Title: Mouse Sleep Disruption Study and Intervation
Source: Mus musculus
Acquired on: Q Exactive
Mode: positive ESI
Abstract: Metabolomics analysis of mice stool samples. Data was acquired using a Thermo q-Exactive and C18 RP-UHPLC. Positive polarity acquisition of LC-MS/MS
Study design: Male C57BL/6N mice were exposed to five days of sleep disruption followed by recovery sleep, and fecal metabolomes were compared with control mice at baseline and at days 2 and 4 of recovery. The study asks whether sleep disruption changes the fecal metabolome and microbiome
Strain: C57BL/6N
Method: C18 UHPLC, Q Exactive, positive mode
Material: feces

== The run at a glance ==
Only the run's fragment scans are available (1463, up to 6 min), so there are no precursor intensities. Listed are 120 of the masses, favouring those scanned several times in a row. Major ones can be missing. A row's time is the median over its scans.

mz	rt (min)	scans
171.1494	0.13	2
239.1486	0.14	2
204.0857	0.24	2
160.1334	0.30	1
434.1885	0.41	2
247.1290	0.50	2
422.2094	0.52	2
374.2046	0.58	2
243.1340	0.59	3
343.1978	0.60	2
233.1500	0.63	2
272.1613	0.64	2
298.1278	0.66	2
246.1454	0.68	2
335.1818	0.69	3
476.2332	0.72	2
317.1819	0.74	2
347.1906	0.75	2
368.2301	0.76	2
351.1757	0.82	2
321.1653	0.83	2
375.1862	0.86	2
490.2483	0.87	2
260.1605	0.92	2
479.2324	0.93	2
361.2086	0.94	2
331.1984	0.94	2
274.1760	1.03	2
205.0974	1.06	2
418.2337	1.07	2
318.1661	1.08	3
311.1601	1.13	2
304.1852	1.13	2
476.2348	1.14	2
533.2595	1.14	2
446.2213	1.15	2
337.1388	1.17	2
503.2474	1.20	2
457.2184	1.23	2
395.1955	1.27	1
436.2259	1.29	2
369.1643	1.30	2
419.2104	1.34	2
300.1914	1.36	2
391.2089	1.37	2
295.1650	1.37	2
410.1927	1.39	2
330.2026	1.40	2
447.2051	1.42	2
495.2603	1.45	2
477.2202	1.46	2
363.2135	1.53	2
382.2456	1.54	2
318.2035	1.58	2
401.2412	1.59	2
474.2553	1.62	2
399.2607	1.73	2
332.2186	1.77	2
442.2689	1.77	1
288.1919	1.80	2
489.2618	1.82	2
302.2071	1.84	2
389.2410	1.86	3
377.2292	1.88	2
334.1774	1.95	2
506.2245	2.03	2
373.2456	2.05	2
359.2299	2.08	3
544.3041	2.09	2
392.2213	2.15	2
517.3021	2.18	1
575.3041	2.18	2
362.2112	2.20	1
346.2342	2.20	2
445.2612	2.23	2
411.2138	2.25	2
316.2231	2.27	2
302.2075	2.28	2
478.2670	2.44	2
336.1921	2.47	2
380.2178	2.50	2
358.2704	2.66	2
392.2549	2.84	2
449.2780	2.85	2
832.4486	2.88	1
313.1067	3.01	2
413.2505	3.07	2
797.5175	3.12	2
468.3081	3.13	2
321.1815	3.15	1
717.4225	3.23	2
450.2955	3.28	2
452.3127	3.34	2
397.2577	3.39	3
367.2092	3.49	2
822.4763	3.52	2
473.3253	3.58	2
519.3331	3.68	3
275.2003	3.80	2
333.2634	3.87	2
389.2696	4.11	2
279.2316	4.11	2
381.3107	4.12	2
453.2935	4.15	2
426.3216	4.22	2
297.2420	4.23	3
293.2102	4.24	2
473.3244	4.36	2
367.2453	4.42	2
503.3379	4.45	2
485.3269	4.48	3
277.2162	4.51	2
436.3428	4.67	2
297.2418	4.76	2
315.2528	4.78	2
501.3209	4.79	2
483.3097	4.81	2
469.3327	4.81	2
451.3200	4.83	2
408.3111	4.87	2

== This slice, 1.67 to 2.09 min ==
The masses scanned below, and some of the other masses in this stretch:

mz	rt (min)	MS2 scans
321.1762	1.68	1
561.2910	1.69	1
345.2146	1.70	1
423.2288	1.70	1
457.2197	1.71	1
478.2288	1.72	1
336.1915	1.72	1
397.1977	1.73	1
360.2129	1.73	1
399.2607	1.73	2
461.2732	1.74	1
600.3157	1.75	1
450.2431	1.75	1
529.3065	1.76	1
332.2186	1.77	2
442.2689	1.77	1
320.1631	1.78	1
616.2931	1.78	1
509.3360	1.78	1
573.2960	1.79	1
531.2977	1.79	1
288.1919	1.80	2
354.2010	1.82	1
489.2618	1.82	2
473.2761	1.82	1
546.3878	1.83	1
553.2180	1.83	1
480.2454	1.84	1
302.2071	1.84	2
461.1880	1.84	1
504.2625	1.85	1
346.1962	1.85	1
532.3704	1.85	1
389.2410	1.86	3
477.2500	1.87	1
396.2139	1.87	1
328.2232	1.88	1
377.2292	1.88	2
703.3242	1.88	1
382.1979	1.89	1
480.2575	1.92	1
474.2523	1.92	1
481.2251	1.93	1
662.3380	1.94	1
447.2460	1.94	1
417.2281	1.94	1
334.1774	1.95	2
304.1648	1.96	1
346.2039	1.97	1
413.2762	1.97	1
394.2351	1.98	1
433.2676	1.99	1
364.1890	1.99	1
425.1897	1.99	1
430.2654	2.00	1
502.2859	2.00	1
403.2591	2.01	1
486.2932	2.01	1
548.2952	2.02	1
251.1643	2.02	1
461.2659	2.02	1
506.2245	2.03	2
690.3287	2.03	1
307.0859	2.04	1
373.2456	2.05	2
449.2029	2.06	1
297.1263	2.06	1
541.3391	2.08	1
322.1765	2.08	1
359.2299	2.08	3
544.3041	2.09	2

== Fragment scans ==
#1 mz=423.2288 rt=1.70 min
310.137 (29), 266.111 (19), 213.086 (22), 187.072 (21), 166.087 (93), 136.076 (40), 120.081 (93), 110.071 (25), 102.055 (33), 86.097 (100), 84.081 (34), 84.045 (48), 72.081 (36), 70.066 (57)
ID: Small ions: 136.076 C8H10NO+, 102.055 C4H8NO2+, 86.097 C5H12N+, 84.081 C5H10N+, 84.045 C4H6NO+, 72.081 C4H10N+, 70.066 C4H8N+. Often a marker: 136.076 (tyrosine immonium), 86.097 (leucine or isoleucine immonium), 84.081 (lysine or pipecolate immonium); isomers are possible.

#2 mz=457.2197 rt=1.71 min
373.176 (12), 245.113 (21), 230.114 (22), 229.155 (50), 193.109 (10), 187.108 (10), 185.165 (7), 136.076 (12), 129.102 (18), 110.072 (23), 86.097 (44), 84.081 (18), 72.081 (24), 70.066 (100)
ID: Small ions: 136.076 C8H10NO+, 86.097 C5H12N+, 84.081 C5H10N+, 72.081 C4H10N+, 70.066 C4H8N+. Often a marker: 86.097 (leucine or isoleucine immonium), 84.081 (lysine or pipecolate immonium), 70.066 (proline immonium); isomers are possible.

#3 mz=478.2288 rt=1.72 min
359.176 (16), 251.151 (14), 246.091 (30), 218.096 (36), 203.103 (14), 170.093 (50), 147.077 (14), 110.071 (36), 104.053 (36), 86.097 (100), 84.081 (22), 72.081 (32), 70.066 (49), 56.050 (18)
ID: Small ions: 147.077 C5H11N2O3+, 86.097 C5H12N+, 84.081 C5H10N+, 72.081 C4H10N+, 70.066 C4H8N+, 56.050 C3H6N+. Often a marker: 86.097 (leucine or isoleucine immonium), 84.081 (lysine or pipecolate immonium), 70.066 (proline immonium); isomers are possible.

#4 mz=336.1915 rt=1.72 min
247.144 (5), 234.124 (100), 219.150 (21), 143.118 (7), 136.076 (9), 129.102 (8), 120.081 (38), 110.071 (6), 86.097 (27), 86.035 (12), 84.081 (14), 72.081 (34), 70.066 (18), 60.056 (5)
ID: C17H26N3O4+; most likely C17H25N3O4 as [M+H]+. No structure assigned. Estimated probability 0.97.
Ranked candidates for C17H25N3O4 [M+H]+: Phe-Val-Ala, CC(NC(=O)C(NC(=O)C(N)Cc1ccccc1)C(C)C)C(=O)O (0.10) | Phe-Ala-Val, CC(NC(=O)C(N)Cc1ccccc1)C(=O)NC(C(=O)O)C(C)C (0.07) | not listed (0.83)
Fragment ions: 70.066 = C4H8N+ | 72.081 = C4H10N+ | 84.081 = C5H10N+ | 86.097 = C5H12N+ | 110.071 = C5H8N3+ | 136.076 = C8H10NO+ | 143.118 = C7H15N2O+ (loss of C10H11NO3) | 219.150 = C13H19N2O+ (loss of C4H7NO3) | 234.124 = C12H16N3O2+ (loss of C5H10O2) | 247.144 = C14H19N2O2+ (loss of C3H7NO2)

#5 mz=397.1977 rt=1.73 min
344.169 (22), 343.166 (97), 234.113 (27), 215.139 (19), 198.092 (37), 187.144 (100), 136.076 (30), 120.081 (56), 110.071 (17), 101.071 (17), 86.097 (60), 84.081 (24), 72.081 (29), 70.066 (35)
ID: C19H29N2O7+; most likely C19H28N2O7 as [M+H]+. No structure assigned. This scan alone may not settle the call. Estimated probability 0.85.
Fragment ions: 70.066 = C4H8N+ | 72.081 = C4H10N+ | 84.081 = C5H10N+ | 86.097 = C5H12N+ | 101.071 = C4H9N2O+ | 136.076 = C8H10NO+ | 187.144 = C9H19N2O2+ | 198.092 = C13H12NO+ | 215.139 = C10H19N2O3+ (loss of C9H10O4) | 234.113 = C13H16NO3+ (loss of C6H13NO4) | 343.166 = C19H23N2O4+ (loss of 3 H2O)

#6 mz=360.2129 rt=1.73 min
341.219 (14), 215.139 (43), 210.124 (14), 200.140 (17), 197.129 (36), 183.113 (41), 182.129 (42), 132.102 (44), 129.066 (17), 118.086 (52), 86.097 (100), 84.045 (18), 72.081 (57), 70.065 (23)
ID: C16H30N3O6+; most likely C16H29N3O6 as [M+H]+. No structure assigned. This scan alone may not settle the call. Estimated probability 0.92.
Fragment ions: 70.065 = C4H8N+ | 72.081 = C4H10N+ | 84.045 = C4H6NO+ | 86.097 = C5H12N+ | 118.086 = C5H12NO2+ | 129.066 = C5H9N2O2+ | 132.102 = C6H14NO2+ | 182.129 = C9H16N3O+ (loss of C7H14O5) | 183.113 = C9H15N2O2+ (loss of C7H15NO4) | 197.129 = C10H17N2O2+ (loss of C6H13NO4) | 200.140 = C9H18N3O2+ (loss of C7H12O4) | 210.124 = C10H16N3O2+ (loss of C6H14O4) | 215.139 = C10H19N2O3+ (loss of C6H11NO3)

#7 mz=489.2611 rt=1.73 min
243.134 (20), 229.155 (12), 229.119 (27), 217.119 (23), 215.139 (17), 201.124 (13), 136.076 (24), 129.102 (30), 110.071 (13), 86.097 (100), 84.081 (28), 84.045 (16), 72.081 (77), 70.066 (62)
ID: Small ions: 110.071 C5H8N3+, 86.097 C5H12N+, 84.081 C5H10N+, 84.045 C4H6NO+, 72.081 C4H10N+, 70.066 C4H8N+. Often a marker: 86.097 (leucine or isoleucine immonium), 84.081 (lysine or pipecolate immonium), 84.045 (glutamate or glutamine fragment); isomers are possible. Formula candidates: C26H37N2O7+ 0.12.

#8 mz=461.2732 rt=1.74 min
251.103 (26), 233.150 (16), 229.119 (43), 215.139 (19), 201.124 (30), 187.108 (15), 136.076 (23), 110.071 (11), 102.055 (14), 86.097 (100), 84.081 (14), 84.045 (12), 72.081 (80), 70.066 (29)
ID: Small ions: 102.055 C4H8NO2+, 86.097 C5H12N+, 84.081 C5H10N+, 84.045 C4H6NO+, 72.081 C4H10N+, 70.066 C4H8N+. Often a marker: 86.097 (leucine or isoleucine immonium), 70.066 (proline immonium); isomers are possible.

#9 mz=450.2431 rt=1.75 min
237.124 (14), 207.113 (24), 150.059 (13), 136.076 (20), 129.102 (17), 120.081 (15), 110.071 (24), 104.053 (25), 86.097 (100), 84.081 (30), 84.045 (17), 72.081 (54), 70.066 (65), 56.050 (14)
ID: Small ions: 86.097 C5H12N+, 84.081 C5H10N+, 84.045 C4H6NO+, 72.081 C4H10N+, 70.066 C4H8N+, 56.050 C3H6N+. Often a marker: 86.097 (leucine or isoleucine immonium), 84.081 (lysine or pipecolate immonium), 84.045 (glutamate or glutamine fragment); isomers are possible. Formula candidates: C23H36N3O4S+ 0.15.

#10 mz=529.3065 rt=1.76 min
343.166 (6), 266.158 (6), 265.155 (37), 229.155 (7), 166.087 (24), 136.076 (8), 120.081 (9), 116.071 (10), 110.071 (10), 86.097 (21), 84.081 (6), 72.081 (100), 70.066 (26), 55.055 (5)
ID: Small ions: 136.076 C8H10NO+, 116.071 C5H10NO2+, 86.097 C5H12N+, 84.081 C5H10N+, 72.081 C4H10N+, 70.066 C4H8N+. Often a marker: 86.097 (leucine or isoleucine immonium), 70.066 (proline immonium); isomers are possible. Formula candidates: C33H41N2O4+ 0.35.

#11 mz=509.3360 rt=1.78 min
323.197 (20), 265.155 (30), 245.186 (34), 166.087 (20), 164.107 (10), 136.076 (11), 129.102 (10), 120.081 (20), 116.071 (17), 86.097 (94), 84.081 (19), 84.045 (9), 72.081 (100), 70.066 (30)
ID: Best ion formula, uncertain: C26H45N4O6+. Estimated probability 0.70.
Fragment ions: 70.066 = C4H8N+ | 72.081 = C4H10N+ | 84.045 = C4H6NO+ | 84.081 = C5H10N+ | 86.097 = C5H12N+ | 116.071 = C5H10NO2+ | 136.076 = C8H10NO+ | 164.107 = C10H14NO+ | 166.087 = C9H12NO2+ | 245.186 = C12H25N2O3+ | 265.155 = C14H21N2O3+ | 323.197 = C17H27N2O4+ (loss of C9H18N2O2)

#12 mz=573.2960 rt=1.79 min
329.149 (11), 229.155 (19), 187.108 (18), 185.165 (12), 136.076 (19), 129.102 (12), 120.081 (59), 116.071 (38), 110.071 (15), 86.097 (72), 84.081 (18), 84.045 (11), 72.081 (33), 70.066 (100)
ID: Small ions: 116.071 C5H10NO2+, 86.097 C5H12N+, 84.081 C5H10N+, 84.045 C4H6NO+, 72.081 C4H10N+, 70.066 C4H8N+. Often a marker: 86.097 (leucine or isoleucine immonium), 84.081 (lysine or pipecolate immonium), 70.066 (proline immonium); isomers are possible. Formula candidates: C34H41N2O6+ 0.10.

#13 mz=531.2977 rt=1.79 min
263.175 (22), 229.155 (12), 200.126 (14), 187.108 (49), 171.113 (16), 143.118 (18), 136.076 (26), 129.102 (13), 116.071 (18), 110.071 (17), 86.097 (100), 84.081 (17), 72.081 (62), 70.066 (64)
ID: Small ions: 116.071 C5H10NO2+, 86.097 C5H12N+, 84.081 C5H10N+, 72.081 C4H10N+, 70.066 C4H8N+. Often a marker: 86.097 (leucine or isoleucine immonium), 84.081 (lysine or pipecolate immonium), 70.066 (proline immonium); isomers are possible.

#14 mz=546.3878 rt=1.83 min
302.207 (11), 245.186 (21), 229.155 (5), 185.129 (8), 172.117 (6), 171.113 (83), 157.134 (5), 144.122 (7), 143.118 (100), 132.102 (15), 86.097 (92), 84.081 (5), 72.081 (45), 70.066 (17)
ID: Small ions: 157.134 C8H17N2O+, 86.097 C5H12N+, 72.081 C4H10N+, 70.066 C4H8N+. Often a marker: 86.097 (leucine or isoleucine immonium), 70.066 (proline immonium); isomers are possible.

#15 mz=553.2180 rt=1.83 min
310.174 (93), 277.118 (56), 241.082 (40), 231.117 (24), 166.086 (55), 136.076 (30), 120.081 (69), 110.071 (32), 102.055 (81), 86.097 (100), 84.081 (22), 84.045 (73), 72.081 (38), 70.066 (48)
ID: Small ions: 102.055 C4H8NO2+, 86.097 C5H12N+, 84.081 C5H10N+, 84.045 C4H6NO+, 72.081 C4H10N+, 70.066 C4H8N+. Often a marker: 86.097 (leucine or isoleucine immonium), 84.081 (lysine or pipecolate immonium), 84.045 (glutamate or glutamine fragment); isomers are possible. Formula candidates: C29H33N2O9+ 0.14.

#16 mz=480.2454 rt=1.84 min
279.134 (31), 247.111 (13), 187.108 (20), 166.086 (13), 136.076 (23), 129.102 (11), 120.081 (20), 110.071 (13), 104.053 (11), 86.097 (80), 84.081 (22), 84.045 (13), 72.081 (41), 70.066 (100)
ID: Small ions: 86.097 C5H12N+, 84.081 C5H10N+, 84.045 C4H6NO+, 72.081 C4H10N+, 70.066 C4H8N+. Often a marker: 86.097 (leucine or isoleucine immonium), 84.081 (lysine or pipecolate immonium), 70.066 (proline immonium); isomers are possible.

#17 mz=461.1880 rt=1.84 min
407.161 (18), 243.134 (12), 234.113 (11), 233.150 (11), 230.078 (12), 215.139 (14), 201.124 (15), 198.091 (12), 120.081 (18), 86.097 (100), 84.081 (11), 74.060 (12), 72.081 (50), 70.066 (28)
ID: Small ions: 86.097 C5H12N+, 84.081 C5H10N+, 74.060 C3H8NO+, 72.081 C4H10N+, 70.066 C4H8N+. Often a marker: 86.097 (leucine or isoleucine immonium), 70.066 (proline immonium); isomers are possible. Formula candidates: C18H29N4O10+ 0.35.

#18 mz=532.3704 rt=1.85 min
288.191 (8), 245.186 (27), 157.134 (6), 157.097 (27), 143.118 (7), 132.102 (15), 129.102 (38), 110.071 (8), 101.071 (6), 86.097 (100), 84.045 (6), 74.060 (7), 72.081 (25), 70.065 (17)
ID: Small ions: 157.097 C7H13N2O2+, 101.071 C4H9N2O+, 86.097 C5H12N+, 84.045 C4H6NO+, 74.060 C3H8NO+, 72.081 C4H10N+, 70.065 C4H8N+. Often a marker: 86.097 (leucine or isoleucine immonium), 70.065 (proline immonium); isomers are possible.

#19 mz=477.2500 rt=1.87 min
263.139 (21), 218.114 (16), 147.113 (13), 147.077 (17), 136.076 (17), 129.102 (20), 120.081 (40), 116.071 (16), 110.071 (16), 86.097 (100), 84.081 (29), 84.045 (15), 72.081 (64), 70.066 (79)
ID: Small ions: 147.113 C6H15N2O2+, 147.077 C5H11N2O3+, 116.071 C5H10NO2+, 110.071 C5H8N3+, 86.097 C5H12N+, 84.081 C5H10N+, 84.045 C4H6NO+, 72.081 C4H10N+, 70.066 C4H8N+. Often a marker: 110.071 (histidine immonium), 86.097 (leucine or isoleucine immonium), 84.081 (lysine or pipecolate immonium); isomers are possible. Formula candidates: C27H33N4O4+ 0.09.

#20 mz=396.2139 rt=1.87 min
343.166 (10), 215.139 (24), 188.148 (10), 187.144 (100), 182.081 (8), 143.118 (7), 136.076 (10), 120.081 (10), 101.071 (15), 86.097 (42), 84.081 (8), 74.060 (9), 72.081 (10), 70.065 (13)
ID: C19H30N3O6+; most likely C19H29N3O6 as [M+H]+. No structure assigned. Estimated probability 0.98. Likely class: Polypeptides.
Ranked candidates for C19H29N3O6 [M+H]+: Thr-Leu-Tyr, CC(C)CC(NC(=O)C(N)C(C)O)C(=O)NC(Cc1ccc(O)cc1)C(=O)O (0.27) | Thr-Ile-Tyr, CCC(C)C(NC(=O)C(N)C(C)O)C(=O)NC(Cc1ccc(O)cc1)C(=O)O (0.11) | not listed (0.62)
Fragment ions: 70.065 = C4H8N+ | 72.081 = C4H10N+ | 74.060 = C3H8NO+ | 84.081 = C5H10N+ | 86.097 = C5H12N+ | 101.071 = C4H9N2O+ | 136.076 = C8H10NO+ | 143.118 = C7H15N2O+ | 182.081 = C9H12NO3+ | 187.144 = C9H19N2O2+ | 215.139 = C10H19N2O3+ (loss of C9H11NO3) | 343.166 = C19H23N2O4+ (loss of 2 H2O + NH3)

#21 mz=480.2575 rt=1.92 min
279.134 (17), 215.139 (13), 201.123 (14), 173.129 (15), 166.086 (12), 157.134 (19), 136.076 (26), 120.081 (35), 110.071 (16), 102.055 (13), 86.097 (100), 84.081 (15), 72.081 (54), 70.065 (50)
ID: Small ions: 157.134 C8H17N2O+, 102.055 C4H8NO2+, 86.097 C5H12N+, 84.081 C5H10N+, 72.081 C4H10N+, 70.065 C4H8N+. Often a marker: 86.097 (leucine or isoleucine immonium), 84.081 (lysine or pipecolate immonium), 70.065 (proline immonium); isomers are possible.

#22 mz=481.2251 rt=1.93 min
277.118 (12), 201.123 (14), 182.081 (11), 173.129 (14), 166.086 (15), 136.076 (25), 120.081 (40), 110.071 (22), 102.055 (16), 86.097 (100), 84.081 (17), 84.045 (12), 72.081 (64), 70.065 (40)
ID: Small ions: 110.071 C5H8N3+, 102.055 C4H8NO2+, 86.097 C5H12N+, 84.081 C5H10N+, 84.045 C4H6NO+, 72.081 C4H10N+, 70.065 C4H8N+. Often a marker: 110.071 (histidine immonium), 86.097 (leucine or isoleucine immonium), 84.081 (lysine or pipecolate immonium); isomers are possible.

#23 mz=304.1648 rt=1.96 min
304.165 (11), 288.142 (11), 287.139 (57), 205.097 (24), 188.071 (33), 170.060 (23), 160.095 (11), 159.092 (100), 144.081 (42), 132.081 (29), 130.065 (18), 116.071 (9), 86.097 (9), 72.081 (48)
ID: [M+H]+ of C16H21N3O3; probably Val-trp, CC(C)C(N)C(=O)NC(Cc1c[nH]c2ccccc12)C(=O)O or a near isomer. Estimated probability 0.74. Likely class: Carboxylic acids and derivatives.
Fragment ions: 72.081 = C4H10N+ | 86.097 = C5H12N+ | 116.071 = C5H10NO2+ (loss of C11H12N2O) | 130.065 = C9H8N+ (loss of C7H14N2O3) | 132.081 = C9H10N+ (loss of C7H12N2O3) | 144.081 = C10H10N+ (loss of C6H12N2O3) | 159.092 = C10H11N2+ (loss of C6H11NO3) | 170.060 = C11H8NO+ (loss of C5H14N2O2) | 188.071 = C11H10NO2+ (loss of C5H12N2O) | 205.097 = C11H13N2O2+ (loss of C5H9NO) | 287.139 = C16H19N2O3+ (loss of NH3) | 304.165 = C16H22N3O3+ precursor

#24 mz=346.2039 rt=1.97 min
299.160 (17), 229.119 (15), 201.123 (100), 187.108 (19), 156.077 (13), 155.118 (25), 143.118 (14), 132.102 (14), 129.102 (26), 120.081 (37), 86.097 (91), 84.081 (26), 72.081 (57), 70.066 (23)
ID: Small ions: 86.097 C5H12N+, 84.081 C5H10N+, 72.081 C4H10N+, 70.066 C4H8N+. Often a marker: 86.097 (leucine or isoleucine immonium), 84.081 (lysine or pipecolate immonium), 70.066 (proline immonium); isomers are possible.

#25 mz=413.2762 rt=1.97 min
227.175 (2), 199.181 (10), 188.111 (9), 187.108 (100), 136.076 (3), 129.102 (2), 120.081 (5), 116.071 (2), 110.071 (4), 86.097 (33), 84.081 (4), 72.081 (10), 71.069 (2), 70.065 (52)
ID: Tentatively CCC(C)C(NC(=O)C(N)CC(C)C)C(=O)N1CCCC1C(=O)NC(C)C(=O)O or a related isomer (C20H36N4O5, [M+H]+). Estimated probability 0.52. Likely class: Polypeptides.
Ranked candidates for C20H36N4O5 [M+H]+: CCC(C)C(NC(=O)C(N)CC(C)C)C(=O)N1CCCC1C(=O)NC(C)C(=O)O (0.18) | CCC(C)C(N)C(=O)NC(C(=O)N1CCCC1C(=O)NC(C)C(=O)O)C(C)CC (in silico) (0.06) | not listed (0.76)
Fragment ions: 70.065 = C4H8N+ | 72.081 = C4H10N+ | 86.097 = C5H12N+ | 187.108 = C8H15N2O3+ | 199.181 = C11H23N2O+

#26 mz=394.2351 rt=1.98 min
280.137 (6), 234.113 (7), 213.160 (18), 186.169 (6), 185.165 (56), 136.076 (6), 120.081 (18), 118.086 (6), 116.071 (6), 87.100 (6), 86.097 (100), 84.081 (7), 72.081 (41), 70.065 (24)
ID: C20H32N3O5+; most likely C20H31N3O5 as [M+H]+. No structure assigned. Estimated probability 0.97. Likely class: Polypeptides.
Ranked candidates for C20H31N3O5 [M+H]+: Ile-Val-Tyr, CCC(C)C(N)C(=O)NC(C(=O)NC(Cc1ccc(O)cc1)C(=O)O)C(C)C (0.06) | Val-Ile-Tyr, CCC(C)C(NC(=O)C(N)C(C)C)C(=O)NC(Cc1ccc(O)cc1)C(=O)O (0.05) | not listed (0.89)
Fragment ions: 70.065 = C4H8N+ | 72.081 = C4H10N+ | 84.081 = C5H10N+ | 86.097 = C5H12N+ | 116.071 = C5H10NO2+ | 118.086 = C5H12NO2+ | 136.076 = C8H10NO+ | 185.165 = C10H21N2O+ | 213.160 = C11H21N2O2+ (loss of C9H11NO3) | 234.113 = C13H16NO3+ (loss of C7H16N2O2)

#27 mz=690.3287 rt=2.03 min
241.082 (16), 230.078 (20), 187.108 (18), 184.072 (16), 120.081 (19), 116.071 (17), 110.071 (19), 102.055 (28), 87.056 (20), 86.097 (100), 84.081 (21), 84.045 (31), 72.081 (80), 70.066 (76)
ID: Small ions: 116.071 C5H10NO2+, 102.055 C4H8NO2+, 87.056 C3H7N2O+, 86.097 C5H12N+, 84.081 C5H10N+, 84.045 C4H6NO+, 72.081 C4H10N+, 70.066 C4H8N+. Often a marker: 84.081 (lysine or pipecolate immonium), 84.045 (glutamate or glutamine fragment), 70.066 (proline immonium); isomers are possible.

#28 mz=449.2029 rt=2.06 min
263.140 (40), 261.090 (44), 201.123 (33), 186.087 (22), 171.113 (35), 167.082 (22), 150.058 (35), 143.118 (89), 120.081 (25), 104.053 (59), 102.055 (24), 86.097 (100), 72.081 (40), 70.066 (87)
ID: C21H29N4O7+; most likely C21H28N4O7 as [M+H]+. No structure assigned. This scan alone may not settle the call. Estimated probability 0.85.
Fragment ions: 70.066 = C4H8N+ | 72.081 = C4H10N+ | 86.097 = C5H12N+ | 102.055 = C4H8NO2+ | 143.118 = C7H15N2O+ | 167.082 = C8H11N2O2+ | 171.113 = C8H15N2O2+ | 186.087 = C7H12N3O3+ | 201.123 = C9H17N2O3+ | 261.090 = C18H13O2+ | 263.140 = C14H19N2O3+ (loss of C7H10N2O4)

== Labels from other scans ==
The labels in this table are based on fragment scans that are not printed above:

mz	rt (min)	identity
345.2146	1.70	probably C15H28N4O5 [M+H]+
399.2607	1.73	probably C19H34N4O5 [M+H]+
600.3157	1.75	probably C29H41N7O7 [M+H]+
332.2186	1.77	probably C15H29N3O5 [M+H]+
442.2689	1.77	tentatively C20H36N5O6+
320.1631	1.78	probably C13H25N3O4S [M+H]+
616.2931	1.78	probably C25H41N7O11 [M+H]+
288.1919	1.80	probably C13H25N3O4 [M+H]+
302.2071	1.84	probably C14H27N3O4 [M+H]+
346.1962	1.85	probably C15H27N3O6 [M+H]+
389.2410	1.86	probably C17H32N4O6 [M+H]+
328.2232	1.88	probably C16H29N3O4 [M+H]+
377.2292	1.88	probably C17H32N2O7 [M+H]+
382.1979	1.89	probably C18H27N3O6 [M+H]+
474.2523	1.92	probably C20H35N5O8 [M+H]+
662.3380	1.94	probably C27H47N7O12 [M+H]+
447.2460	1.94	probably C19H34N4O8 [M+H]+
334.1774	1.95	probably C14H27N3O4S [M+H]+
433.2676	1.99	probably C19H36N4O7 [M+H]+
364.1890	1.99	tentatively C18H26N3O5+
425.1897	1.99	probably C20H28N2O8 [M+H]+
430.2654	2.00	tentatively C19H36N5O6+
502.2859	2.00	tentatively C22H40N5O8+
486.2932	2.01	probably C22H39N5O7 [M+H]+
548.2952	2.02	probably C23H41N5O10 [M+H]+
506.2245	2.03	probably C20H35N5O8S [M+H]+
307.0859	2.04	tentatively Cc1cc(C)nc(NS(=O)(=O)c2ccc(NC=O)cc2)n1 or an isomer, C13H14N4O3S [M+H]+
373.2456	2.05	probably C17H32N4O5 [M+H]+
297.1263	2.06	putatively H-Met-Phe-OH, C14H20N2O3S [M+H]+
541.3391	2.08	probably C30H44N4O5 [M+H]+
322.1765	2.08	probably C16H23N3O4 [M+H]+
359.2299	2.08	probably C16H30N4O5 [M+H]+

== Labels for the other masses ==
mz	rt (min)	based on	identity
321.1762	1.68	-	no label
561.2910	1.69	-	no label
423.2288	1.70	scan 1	no label
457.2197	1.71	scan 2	no label
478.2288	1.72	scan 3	no label
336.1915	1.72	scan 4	probably C17H25N3O4 [M+H]+
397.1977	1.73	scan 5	probably C19H28N2O7 [M+H]+
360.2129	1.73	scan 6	probably C16H29N3O6 [M+H]+
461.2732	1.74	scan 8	no label
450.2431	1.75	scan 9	no label
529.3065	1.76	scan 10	no label
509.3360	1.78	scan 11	tentatively C26H45N4O6+
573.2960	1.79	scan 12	no label
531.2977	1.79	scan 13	no label
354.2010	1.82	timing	probably [M+Na]+ of the molecule that gives 332.2186 (C15H29N3O5)
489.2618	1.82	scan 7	no label
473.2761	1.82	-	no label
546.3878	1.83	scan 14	no label
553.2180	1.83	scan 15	no label
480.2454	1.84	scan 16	no label
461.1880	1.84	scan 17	no label
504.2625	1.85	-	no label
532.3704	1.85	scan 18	no label
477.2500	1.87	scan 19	no label
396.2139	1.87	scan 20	probably C19H29N3O6 [M+H]+
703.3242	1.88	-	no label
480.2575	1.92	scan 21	no label
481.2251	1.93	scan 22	no label
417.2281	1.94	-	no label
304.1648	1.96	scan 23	likely Val-trp or an isomer, C16H21N3O3 [M+H]+
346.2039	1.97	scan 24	no label
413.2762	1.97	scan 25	tentatively CCC(C)C(NC(=O)C(N)CC(C)C)C(=O)N1CCCC1C(=O)NC(C)C(=O)O or an isomer, C20H36N4O5 [M+H]+
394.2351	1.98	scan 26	probably C20H31N3O5 [M+H]+
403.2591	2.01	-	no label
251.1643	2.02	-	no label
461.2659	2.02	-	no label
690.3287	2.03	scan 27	no label
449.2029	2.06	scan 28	probably C21H28N4O7 [M+H]+
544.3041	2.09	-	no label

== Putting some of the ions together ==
- At 1.77 min, 2 masses probably come from one molecule, C15H29N3O5: 332.2186 [M+H]+ and 354.2010 [M+Na]+.